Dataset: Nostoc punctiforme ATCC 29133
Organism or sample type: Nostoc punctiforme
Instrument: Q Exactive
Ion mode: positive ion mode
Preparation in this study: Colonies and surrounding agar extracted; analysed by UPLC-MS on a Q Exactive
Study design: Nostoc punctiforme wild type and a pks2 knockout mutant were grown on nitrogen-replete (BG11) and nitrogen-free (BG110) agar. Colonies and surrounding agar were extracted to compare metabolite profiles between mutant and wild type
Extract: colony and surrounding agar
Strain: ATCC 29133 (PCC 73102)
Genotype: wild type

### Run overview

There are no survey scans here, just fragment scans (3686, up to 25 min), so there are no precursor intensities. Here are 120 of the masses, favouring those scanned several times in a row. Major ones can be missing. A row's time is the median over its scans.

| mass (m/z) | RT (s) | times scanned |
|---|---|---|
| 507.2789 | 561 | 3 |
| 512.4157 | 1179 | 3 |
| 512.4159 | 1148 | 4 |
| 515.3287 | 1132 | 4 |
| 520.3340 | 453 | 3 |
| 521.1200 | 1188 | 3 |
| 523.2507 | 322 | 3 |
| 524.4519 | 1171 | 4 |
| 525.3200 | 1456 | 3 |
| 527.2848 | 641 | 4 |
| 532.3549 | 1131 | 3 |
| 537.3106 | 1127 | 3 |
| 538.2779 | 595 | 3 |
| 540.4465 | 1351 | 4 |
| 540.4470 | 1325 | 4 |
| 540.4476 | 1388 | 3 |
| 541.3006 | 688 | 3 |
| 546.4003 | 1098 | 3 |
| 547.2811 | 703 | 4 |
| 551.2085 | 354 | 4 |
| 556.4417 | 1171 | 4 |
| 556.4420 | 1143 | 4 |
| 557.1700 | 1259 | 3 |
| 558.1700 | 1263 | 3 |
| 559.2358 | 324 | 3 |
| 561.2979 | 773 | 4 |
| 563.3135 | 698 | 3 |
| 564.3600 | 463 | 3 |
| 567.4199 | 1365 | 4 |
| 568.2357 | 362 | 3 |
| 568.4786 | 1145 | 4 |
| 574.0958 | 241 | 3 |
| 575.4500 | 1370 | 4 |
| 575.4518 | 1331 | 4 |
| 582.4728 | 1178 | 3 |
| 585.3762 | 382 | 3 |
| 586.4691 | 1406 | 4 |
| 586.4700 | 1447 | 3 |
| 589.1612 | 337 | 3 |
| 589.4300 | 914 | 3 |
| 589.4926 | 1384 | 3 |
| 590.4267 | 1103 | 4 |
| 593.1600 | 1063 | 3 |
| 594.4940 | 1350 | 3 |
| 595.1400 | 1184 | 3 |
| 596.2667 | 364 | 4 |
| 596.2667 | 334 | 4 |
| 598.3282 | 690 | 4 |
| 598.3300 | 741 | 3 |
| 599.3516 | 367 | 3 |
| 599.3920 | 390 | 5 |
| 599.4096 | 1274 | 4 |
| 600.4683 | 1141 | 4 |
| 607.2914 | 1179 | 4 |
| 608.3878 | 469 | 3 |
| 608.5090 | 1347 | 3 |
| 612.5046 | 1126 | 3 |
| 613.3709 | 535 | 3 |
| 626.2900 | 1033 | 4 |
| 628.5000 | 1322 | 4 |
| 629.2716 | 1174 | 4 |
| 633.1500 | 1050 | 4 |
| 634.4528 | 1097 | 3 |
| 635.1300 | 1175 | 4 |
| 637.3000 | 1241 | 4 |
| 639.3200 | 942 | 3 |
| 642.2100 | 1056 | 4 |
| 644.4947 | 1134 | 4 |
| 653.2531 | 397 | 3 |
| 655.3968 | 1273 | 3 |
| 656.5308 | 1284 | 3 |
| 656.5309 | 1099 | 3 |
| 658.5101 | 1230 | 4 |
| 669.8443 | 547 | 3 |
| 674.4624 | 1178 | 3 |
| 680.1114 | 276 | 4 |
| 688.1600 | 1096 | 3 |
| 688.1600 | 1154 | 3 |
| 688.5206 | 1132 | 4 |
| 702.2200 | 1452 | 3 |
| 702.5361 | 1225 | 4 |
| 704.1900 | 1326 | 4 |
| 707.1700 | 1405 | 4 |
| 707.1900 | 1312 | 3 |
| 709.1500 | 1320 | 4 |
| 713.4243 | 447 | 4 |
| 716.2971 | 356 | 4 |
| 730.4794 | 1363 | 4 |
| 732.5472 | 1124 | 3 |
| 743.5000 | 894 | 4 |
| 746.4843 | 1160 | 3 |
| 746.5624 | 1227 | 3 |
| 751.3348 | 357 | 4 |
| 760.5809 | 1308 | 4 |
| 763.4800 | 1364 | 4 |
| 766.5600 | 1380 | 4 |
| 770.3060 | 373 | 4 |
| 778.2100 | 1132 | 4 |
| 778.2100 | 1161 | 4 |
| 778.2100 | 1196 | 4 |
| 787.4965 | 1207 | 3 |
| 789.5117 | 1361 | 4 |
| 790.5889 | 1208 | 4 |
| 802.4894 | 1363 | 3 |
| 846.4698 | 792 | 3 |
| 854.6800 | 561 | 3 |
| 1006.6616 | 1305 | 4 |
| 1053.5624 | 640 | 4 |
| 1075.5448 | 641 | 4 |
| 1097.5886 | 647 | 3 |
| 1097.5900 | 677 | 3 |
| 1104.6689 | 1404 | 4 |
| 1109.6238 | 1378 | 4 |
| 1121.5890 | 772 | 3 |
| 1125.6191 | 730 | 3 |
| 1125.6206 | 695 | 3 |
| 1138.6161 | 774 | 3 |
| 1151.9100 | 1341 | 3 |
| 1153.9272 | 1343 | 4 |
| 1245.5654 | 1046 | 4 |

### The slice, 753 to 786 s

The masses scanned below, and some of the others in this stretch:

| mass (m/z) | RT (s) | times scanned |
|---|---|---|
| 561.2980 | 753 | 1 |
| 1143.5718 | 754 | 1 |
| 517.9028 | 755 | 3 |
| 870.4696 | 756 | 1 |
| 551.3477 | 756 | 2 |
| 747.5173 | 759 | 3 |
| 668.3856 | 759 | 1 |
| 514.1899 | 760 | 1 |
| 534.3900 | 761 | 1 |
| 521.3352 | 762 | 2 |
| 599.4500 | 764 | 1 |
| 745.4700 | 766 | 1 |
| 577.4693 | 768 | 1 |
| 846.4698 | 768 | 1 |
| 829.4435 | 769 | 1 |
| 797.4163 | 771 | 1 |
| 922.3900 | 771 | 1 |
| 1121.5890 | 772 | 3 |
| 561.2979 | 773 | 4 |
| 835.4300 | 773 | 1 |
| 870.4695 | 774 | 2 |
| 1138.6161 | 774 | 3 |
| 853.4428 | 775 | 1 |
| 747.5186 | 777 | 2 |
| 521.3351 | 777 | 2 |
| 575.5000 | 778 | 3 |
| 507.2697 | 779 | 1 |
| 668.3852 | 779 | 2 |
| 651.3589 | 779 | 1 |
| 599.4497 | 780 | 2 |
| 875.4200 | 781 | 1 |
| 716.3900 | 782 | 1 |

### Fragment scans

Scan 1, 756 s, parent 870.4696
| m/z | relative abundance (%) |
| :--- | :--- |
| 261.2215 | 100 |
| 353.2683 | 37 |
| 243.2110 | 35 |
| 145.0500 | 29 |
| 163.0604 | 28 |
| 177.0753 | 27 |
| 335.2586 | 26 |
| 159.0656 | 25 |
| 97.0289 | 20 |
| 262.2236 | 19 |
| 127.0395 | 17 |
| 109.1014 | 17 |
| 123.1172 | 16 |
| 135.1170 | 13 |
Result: Tentative composition C40H72NO19+. Estimated probability 0.59.
Fragment ions:
m/z 97.0289 C5H5O2+
m/z 109.1014 C8H13+
m/z 123.1172 C9H15+
m/z 127.0395 C6H7O3+
m/z 135.1170 C10H15+
m/z 145.0500 C6H9O4+
m/z 159.0656 C7H11O4+
m/z 163.0604 C6H11O5+
m/z 243.2110 C18H27+
m/z 261.2215 C18H29O+
m/z 335.2586 C21H35O3+

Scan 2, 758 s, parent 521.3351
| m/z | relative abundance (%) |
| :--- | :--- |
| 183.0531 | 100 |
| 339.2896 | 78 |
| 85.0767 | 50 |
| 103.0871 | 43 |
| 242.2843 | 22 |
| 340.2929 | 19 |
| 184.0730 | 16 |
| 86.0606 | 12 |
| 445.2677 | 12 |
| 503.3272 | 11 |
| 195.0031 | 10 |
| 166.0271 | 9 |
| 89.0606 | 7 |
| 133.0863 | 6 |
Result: Precursor loses H2O to 503.3272. Fragments with one fitting formula: 103.0871 C4H11N2O+, 89.0606 C4H9O2+, 86.0606 C4H8NO+, 85.0767 C4H9N2+.

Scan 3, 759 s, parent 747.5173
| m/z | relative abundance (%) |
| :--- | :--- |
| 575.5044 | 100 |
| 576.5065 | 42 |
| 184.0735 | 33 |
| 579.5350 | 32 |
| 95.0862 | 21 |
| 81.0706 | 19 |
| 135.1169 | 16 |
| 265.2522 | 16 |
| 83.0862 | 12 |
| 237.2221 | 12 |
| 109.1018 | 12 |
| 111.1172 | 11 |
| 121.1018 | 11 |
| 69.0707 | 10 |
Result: Ranked ion formulas (unconfirmed): C40H76O10P+ 0.64; C42H71N2O9+ 0.12. The first would be C40H75O10P as [M+H]+. Under C40H76O10P+: assigned product ions: 579.5350 C37H71O4+, 575.5044 C37H67O4+, 237.2221 C16H29O+, 135.1169 C10H15+, 121.1018 C9H13+, 111.1172 C8H15+, 109.1018 C8H13+, 95.0862 C7H11+, 83.0862 C6H11+, 81.0706 C6H9+, 69.0707 C5H9+.

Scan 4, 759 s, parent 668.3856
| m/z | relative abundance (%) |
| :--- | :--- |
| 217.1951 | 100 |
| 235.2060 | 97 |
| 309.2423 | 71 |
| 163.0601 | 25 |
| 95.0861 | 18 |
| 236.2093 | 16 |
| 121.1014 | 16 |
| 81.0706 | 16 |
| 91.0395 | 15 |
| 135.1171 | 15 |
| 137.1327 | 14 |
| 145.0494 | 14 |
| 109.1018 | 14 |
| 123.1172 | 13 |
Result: Tentative composition C31H58NO14+.
Fragment ions:
m/z 81.0706 C6H9+
m/z 91.0395 C3H7O3+
m/z 95.0861 C7H11+
m/z 109.1018 C8H13+
m/z 121.1014 C9H13+
m/z 123.1172 C9H15+
m/z 135.1171 C10H15+
m/z 137.1327 C10H17+
m/z 145.0494 C6H9O4+
m/z 163.0601 C6H11O5+
m/z 217.1951 C16H25+
m/z 235.2060 C16H27O+
m/z 309.2423 C19H33O3+

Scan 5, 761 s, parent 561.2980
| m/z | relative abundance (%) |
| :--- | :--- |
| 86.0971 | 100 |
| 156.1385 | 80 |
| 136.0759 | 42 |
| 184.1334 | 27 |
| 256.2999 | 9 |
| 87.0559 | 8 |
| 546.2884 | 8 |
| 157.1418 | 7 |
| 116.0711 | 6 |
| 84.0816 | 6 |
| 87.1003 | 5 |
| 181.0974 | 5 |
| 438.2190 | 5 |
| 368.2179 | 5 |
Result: Fragments with one fitting formula: 116.0711 C5H10NO2+, 87.0559 C3H7N2O+, 86.0971 C5H12N+, 84.0816 C5H10N+.

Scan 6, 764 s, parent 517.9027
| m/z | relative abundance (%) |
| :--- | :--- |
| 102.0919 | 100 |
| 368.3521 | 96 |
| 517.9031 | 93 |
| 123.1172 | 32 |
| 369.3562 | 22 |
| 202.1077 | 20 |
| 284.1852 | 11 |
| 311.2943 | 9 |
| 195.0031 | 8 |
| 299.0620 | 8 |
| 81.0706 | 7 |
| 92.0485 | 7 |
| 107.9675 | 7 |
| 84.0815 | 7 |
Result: Fragments with one fitting formula: 123.1172 C9H15+, 102.0919 C5H12NO+, 84.0815 C5H10N+, 81.0706 C6H9+.

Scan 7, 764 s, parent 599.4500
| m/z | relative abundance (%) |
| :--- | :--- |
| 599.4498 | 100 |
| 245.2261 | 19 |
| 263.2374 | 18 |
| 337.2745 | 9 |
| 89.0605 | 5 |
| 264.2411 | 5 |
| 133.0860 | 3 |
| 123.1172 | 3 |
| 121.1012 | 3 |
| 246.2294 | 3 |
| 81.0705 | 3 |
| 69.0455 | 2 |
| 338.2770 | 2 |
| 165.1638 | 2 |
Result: [M+Na]+ of C32H64O8; probably CC(O)CCCCCCCCCCCCCCCCCCCCCC(O)CCOC1OC(CO)C(O)C(O)C1O or a near isomer. Estimated probability 0.72. Class: Fatty Acyls. This ion alone may not settle the call.
Fragment ions:
m/z 81.0705 C6H9+
m/z 121.1012 C9H13+
m/z 123.1172 C9H15+
m/z 165.1638 C12H21+
m/z 263.2374 C18H31O+
m/z 337.2745 C19H38NaO3+
m/z 599.4498 precursor

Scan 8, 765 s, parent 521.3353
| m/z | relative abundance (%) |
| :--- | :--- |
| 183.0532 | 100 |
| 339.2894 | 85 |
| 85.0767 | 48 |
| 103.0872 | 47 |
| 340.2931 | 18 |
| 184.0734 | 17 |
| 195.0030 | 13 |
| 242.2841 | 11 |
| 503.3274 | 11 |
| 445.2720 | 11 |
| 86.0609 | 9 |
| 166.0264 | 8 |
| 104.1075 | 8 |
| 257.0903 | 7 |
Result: Precursor loses H2O to 503.3274. Fragments with one fitting formula: 104.1075 C5H14NO+, 103.0872 C4H11N2O+, 86.0609 C4H8NO+, 85.0767 C4H9N2+.

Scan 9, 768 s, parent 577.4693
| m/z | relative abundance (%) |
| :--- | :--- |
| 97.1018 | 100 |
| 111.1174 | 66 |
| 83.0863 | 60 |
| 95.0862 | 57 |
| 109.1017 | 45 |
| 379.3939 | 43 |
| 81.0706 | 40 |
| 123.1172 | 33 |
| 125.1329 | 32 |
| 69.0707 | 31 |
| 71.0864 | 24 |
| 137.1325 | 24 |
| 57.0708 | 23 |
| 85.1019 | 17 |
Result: [M+H]+ of C32H64O8; probably CC(O)CCCCCCCCCCCCCCCCCCCCCC(O)CCOC1OC(CO)C(O)C(O)C1O or a near isomer. Estimated probability 0.88. Class: Fatty Acyls.
Candidates for C32H64O8 [M+H]+, with the chance of each:
CC(O)CCCCCCCCCCCCCCCCCCCCCC(O)CCOC1OC(CO)C(O)C(O)C1O: 0.38
none of these: 0.62
Fragment ions:
m/z 57.0708 C4H9+
m/z 69.0707 C5H9+
m/z 71.0864 C5H11+
m/z 81.0706 C6H9+
m/z 83.0863 C6H11+
m/z 85.1019 C6H13+
m/z 95.0862 C7H11+
m/z 97.1018 C7H13+
m/z 109.1017 C8H13+
m/z 111.1174 C8H15+
m/z 123.1172 C9H15+
m/z 125.1329 C9H17+
m/z 137.1325 C10H17+
m/z 379.3939 C26H51O+ (C6H14O7 lost)

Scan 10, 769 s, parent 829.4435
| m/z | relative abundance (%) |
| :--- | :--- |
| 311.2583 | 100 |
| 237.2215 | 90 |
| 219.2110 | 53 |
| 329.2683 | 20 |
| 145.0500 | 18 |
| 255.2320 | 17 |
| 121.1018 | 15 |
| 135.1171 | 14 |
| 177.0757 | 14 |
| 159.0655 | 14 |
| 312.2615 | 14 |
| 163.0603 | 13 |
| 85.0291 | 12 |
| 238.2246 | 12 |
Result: Fragments with one fitting formula: 135.1171 C10H15+, 121.1018 C9H13+, 85.0291 C4H5O2+.

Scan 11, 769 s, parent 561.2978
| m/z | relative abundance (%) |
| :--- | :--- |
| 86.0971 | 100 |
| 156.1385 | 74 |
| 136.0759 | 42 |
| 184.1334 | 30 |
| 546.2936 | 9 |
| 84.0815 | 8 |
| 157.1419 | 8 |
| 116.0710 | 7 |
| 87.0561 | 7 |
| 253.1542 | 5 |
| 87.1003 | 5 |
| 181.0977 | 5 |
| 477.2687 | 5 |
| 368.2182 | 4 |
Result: Fragments with one fitting formula: 116.0710 C5H10NO2+, 87.0561 C3H7N2O+, 86.0971 C5H12N+, 84.0815 C5H10N+.

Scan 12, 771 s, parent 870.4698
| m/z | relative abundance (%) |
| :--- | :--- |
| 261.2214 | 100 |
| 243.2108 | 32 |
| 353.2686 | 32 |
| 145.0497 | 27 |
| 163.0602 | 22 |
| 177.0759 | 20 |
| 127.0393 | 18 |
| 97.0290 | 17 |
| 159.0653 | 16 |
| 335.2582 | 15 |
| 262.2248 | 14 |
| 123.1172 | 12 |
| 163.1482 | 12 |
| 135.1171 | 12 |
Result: Tentative composition C40H72NO19+. Estimated probability 0.59.
Fragment ions:
m/z 97.0290 C5H5O2+
m/z 123.1172 C9H15+
m/z 127.0393 C6H7O3+
m/z 135.1171 C10H15+
m/z 145.0497 C6H9O4+
m/z 159.0653 C7H11O4+
m/z 163.0602 C6H11O5+
m/z 163.1482 C12H19+
m/z 177.0759 C7H13O5+
m/z 243.2108 C18H27+
m/z 261.2214 C18H29O+
m/z 335.2582 C21H35O3+
m/z 353.2686 C21H37O4+

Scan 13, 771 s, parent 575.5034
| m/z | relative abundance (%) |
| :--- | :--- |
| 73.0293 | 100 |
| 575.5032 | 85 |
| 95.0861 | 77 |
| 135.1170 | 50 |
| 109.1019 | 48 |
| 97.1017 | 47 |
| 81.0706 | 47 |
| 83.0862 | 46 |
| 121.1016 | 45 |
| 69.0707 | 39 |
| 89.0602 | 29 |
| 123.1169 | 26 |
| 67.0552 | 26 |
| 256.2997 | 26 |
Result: Fragments with one fitting formula: 135.1170 C10H15+, 123.1169 C9H15+, 121.1016 C9H13+, 109.1019 C8H13+, 97.1017 C7H13+, 95.0861 C7H11+, 89.0602 C4H9O2+, 83.0862 C6H11+, 81.0706 C6H9+, 73.0293 C3H5O2+, 69.0707 C5H9+, 67.0552 C5H7+.

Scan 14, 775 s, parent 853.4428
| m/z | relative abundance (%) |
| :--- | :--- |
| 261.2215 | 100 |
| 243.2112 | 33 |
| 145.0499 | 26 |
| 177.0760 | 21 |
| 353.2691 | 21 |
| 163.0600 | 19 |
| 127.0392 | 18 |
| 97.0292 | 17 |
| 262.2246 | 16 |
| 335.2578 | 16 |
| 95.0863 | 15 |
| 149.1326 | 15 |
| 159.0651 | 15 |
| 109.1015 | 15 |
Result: Fragments with one fitting formula: 149.1326 C11H17+, 109.1015 C8H13+, 97.0292 C5H5O2+, 95.0863 C7H11+.

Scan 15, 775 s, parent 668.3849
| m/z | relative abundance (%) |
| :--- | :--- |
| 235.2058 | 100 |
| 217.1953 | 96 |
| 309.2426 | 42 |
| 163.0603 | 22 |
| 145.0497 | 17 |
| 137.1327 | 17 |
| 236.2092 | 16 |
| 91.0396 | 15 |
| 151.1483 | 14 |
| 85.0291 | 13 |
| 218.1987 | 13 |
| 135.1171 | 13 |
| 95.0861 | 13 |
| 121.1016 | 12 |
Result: Tentative composition C31H58NO14+.
Fragment ions:
m/z 85.0291 C4H5O2+
m/z 91.0396 C3H7O3+
m/z 95.0861 C7H11+
m/z 121.1016 C9H13+
m/z 135.1171 C10H15+
m/z 137.1327 C10H17+
m/z 145.0497 C6H9O4+
m/z 151.1483 C11H19+
m/z 163.0603 C6H11O5+
m/z 217.1953 C16H25+
m/z 235.2058 C16H27O+
m/z 309.2426 C19H33O3+

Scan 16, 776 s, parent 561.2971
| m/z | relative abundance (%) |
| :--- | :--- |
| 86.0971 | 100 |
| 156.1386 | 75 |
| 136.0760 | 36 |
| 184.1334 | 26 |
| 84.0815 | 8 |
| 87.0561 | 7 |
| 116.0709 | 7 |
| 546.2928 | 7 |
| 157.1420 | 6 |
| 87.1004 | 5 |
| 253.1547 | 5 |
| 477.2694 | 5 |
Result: Fragments with one fitting formula: 116.0709 C5H10NO2+, 87.0561 C3H7N2O+, 86.0971 C5H12N+, 84.0815 C5H10N+.

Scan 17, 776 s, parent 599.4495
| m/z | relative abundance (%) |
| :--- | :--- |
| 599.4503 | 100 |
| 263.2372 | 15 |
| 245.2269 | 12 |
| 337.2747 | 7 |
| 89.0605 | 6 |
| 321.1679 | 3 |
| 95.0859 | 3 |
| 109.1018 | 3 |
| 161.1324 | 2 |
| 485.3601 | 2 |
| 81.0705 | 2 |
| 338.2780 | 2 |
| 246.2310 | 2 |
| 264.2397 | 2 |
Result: [M+Na]+ of C32H64O8; probably CC(O)CCCCCCCCCCCCCCCCCCCCCC(O)CCOC1OC(CO)C(O)C(O)C1O or a near isomer. Estimated probability 0.72. Class: Fatty Acyls. This ion alone may not settle the call.
Fragment ions:
m/z 81.0705 C6H9+
m/z 95.0859 C7H11+
m/z 109.1018 C8H13+
m/z 161.1324 C12H17+
m/z 245.2269 C18H29+
m/z 263.2372 C18H31O+
m/z 599.4503 precursor

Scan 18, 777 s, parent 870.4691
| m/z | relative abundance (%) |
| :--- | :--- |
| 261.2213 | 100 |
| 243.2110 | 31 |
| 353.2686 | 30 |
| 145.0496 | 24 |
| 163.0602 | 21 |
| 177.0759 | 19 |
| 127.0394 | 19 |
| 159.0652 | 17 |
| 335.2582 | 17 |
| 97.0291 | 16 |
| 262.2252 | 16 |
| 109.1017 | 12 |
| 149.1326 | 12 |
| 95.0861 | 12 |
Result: Tentative composition C40H72NO19+. Estimated probability 0.59.
Fragment ions:
m/z 95.0861 C7H11+
m/z 97.0291 C5H5O2+
m/z 109.1017 C8H13+
m/z 127.0394 C6H7O3+
m/z 145.0496 C6H9O4+
m/z 149.1326 C11H17+
m/z 159.0652 C7H11O4+
m/z 163.0602 C6H11O5+
m/z 177.0759 C7H13O5+
m/z 243.2110 C18H27+
m/z 261.2213 C18H29O+
m/z 335.2582 C21H35O3+
m/z 353.2686 C21H37O4+

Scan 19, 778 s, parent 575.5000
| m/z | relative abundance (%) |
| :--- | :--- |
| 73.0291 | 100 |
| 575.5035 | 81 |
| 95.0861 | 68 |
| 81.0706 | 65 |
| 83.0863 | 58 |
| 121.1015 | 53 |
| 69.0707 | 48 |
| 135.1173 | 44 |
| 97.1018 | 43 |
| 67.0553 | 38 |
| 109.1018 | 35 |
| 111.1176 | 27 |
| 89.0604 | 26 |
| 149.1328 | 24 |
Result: Ion C37H67O4+, likely [M+H-H2O]+ of C37H68O5; structure open. Estimated probability 0.78. Class: Glycerolipids.
Fragment ions:
m/z 67.0553 C5H7+
m/z 69.0707 C5H9+
m/z 73.0291 C3H5O2+
m/z 81.0706 C6H9+
m/z 83.0863 C6H11+
m/z 95.0861 C7H11+
m/z 97.1018 C7H13+
m/z 109.1018 C8H13+
m/z 111.1176 C8H15+
m/z 121.1015 C9H13+
m/z 135.1173 C10H15+
m/z 149.1328 C11H17+
m/z 575.5035 precursor

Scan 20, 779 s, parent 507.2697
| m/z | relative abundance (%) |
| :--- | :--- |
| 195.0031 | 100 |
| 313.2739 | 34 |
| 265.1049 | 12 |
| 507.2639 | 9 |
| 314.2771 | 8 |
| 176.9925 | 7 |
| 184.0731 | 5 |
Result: Likely the lipid LPG 16:0 (C22H45O9P, [M+Na]+). Estimated probability 0.84.
Fragment ions:
m/z 176.9925 C3H7NaO5P+
m/z 195.0031 C3H9NaO6P+
m/z 313.2739 C19H37O3+ (C3H8NaO6P lost)

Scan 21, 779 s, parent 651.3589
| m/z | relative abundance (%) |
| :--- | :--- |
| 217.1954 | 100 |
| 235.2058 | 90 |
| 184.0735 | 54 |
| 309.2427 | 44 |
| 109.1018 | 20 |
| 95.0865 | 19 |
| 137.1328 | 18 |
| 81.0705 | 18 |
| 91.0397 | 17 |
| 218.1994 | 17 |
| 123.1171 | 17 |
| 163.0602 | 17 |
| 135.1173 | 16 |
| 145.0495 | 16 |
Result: Fragments with one fitting formula: 137.1328 C10H17+, 135.1173 C10H15+, 123.1171 C9H15+, 109.1018 C8H13+, 95.0865 C7H11+, 91.0397 C3H7O3+, 81.0705 C6H9+.

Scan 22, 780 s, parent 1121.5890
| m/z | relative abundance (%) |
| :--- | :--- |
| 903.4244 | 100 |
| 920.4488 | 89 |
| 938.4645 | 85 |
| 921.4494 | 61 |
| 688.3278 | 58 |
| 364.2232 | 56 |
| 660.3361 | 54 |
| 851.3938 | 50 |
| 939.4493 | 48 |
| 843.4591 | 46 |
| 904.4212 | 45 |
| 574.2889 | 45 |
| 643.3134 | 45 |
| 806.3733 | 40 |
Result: Not annotated.

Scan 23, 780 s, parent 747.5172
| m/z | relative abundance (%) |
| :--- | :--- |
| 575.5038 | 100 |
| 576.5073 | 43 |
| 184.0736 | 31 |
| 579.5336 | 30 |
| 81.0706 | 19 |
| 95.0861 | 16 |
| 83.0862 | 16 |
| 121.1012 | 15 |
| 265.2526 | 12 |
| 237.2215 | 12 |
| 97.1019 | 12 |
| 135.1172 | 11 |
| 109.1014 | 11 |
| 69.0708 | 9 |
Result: Fragments with one fitting formula: 135.1172 C10H15+, 121.1012 C9H13+, 109.1014 C8H13+, 97.1019 C7H13+, 95.0861 C7H11+, 83.0862 C6H11+, 81.0706 C6H9+, 69.0708 C5H9+. Ranked ion formulas (unconfirmed): C42H71N2O9+ 0.17.

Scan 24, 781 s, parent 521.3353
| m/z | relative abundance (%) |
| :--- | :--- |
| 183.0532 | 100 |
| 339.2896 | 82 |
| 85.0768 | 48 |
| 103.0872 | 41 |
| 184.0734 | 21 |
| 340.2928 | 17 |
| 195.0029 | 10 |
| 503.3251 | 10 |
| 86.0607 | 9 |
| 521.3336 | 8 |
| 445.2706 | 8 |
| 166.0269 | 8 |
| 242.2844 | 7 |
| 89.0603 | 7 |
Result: Fragments with one fitting formula: 103.0872 C4H11N2O+, 89.0603 C4H9O2+, 86.0607 C4H8NO+, 85.0768 C4H9N2+.

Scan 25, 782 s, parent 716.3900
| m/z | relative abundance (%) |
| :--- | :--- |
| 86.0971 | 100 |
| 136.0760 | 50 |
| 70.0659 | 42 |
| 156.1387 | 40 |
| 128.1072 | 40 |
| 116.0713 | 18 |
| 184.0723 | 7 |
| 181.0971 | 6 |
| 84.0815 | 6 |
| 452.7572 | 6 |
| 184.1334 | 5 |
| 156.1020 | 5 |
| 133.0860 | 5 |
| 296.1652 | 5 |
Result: Fragments with one fitting formula: 116.0713 C5H10NO2+, 86.0971 C5H12N+, 84.0815 C5H10N+, 70.0659 C4H8N+.

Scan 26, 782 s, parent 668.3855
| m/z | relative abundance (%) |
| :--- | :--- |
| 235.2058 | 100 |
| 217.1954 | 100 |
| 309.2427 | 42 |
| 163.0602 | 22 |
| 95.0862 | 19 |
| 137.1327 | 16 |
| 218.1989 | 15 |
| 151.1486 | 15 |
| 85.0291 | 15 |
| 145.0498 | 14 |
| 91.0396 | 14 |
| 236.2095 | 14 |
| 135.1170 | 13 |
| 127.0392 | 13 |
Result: Tentative composition C31H58NO14+.
Fragment ions:
m/z 85.0291 C4H5O2+
m/z 91.0396 C3H7O3+
m/z 95.0862 C7H11+
m/z 127.0392 C6H7O3+
m/z 135.1170 C10H15+
m/z 137.1327 C10H17+
m/z 145.0498 C6H9O4+
m/z 151.1486 C11H19+
m/z 163.0602 C6H11O5+
m/z 217.1954 C16H25+
m/z 235.2058 C16H27O+
m/z 309.2427 C19H33O3+

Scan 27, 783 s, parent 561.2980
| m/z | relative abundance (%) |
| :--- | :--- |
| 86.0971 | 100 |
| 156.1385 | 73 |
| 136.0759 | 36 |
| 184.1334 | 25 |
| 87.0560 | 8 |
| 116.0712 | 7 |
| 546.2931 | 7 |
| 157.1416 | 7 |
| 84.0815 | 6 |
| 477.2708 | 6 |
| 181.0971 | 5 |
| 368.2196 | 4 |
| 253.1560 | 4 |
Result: Fragments with one fitting formula: 116.0712 C5H10NO2+, 87.0560 C3H7N2O+, 86.0971 C5H12N+, 84.0815 C5H10N+.

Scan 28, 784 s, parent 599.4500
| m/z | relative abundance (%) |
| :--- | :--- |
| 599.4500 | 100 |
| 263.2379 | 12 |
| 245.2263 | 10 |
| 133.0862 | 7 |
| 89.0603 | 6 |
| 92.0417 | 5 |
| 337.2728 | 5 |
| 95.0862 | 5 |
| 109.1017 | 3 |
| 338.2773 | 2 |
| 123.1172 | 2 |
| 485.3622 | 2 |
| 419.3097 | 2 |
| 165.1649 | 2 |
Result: [M+Na]+ of C32H64O8; probably CC(O)CCCCCCCCCCCCCCCCCCCCCC(O)CCOC1OC(CO)C(O)C(O)C1O or a near isomer. This ion alone may not settle the call. Estimated probability 0.72.
Fragment ions:
m/z 95.0862 C7H11+
m/z 109.1017 C8H13+
m/z 123.1172 C9H15+
m/z 165.1649 C12H21+
m/z 263.2379 C18H31O+
m/z 337.2728 C19H38NaO3+
m/z 599.4500 precursor

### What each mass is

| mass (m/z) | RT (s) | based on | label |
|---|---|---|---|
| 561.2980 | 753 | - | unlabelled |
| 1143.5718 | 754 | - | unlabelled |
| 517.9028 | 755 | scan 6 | unlabelled |
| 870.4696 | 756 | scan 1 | tentatively C40H72NO19+ |
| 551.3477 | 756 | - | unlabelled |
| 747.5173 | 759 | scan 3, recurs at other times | unlabelled (perhaps background, or a peak's tail) |
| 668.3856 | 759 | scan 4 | tentatively C31H58NO14+ |
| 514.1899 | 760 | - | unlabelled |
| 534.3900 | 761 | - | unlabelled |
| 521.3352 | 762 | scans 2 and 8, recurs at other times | unlabelled (perhaps background, or a peak's tail) |
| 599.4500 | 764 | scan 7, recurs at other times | likely CC(O)CCCCCCCCCCCCCCCCCCCCCC(O)CCOC1OC(CO)C(O)C(O)C1O or an isomer, C32H64O8 [M+Na]+ (perhaps background, or a peak's tail) |
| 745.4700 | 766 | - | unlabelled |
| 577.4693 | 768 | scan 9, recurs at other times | likely CC(O)CCCCCCCCCCCCCCCCCCCCCC(O)CCOC1OC(CO)C(O)C(O)C1O or an isomer, C32H64O8 [M+H]+ (perhaps background, or a peak's tail) |
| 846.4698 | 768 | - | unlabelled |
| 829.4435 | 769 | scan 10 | unlabelled |
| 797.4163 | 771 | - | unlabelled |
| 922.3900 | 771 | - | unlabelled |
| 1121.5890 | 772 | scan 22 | unlabelled |
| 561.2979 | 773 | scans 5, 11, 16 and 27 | unlabelled |
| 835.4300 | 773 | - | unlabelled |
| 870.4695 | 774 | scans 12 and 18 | tentatively C40H72NO19+ |
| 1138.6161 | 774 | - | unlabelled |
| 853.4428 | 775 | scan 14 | unlabelled |
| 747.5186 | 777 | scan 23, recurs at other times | unlabelled (perhaps background, or a peak's tail) |
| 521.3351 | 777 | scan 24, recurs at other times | unlabelled (perhaps background, or a peak's tail) |
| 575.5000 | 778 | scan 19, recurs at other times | probably C37H68O5 [M+H-H2O]+ (perhaps background, or a peak's tail) |
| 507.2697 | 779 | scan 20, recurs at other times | likely LPG 16:0, C22H45O9P [M+Na]+ (perhaps background, or a peak's tail) |
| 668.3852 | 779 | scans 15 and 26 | tentatively C31H58NO14+ |
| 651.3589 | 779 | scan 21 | unlabelled |
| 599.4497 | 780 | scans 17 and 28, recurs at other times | likely CC(O)CCCCCCCCCCCCCCCCCCCCCC(O)CCOC1OC(CO)C(O)C(O)C1O or an isomer, C32H64O8 [M+Na]+ (perhaps background, or a peak's tail) |
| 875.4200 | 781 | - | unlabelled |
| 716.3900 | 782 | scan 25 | unlabelled |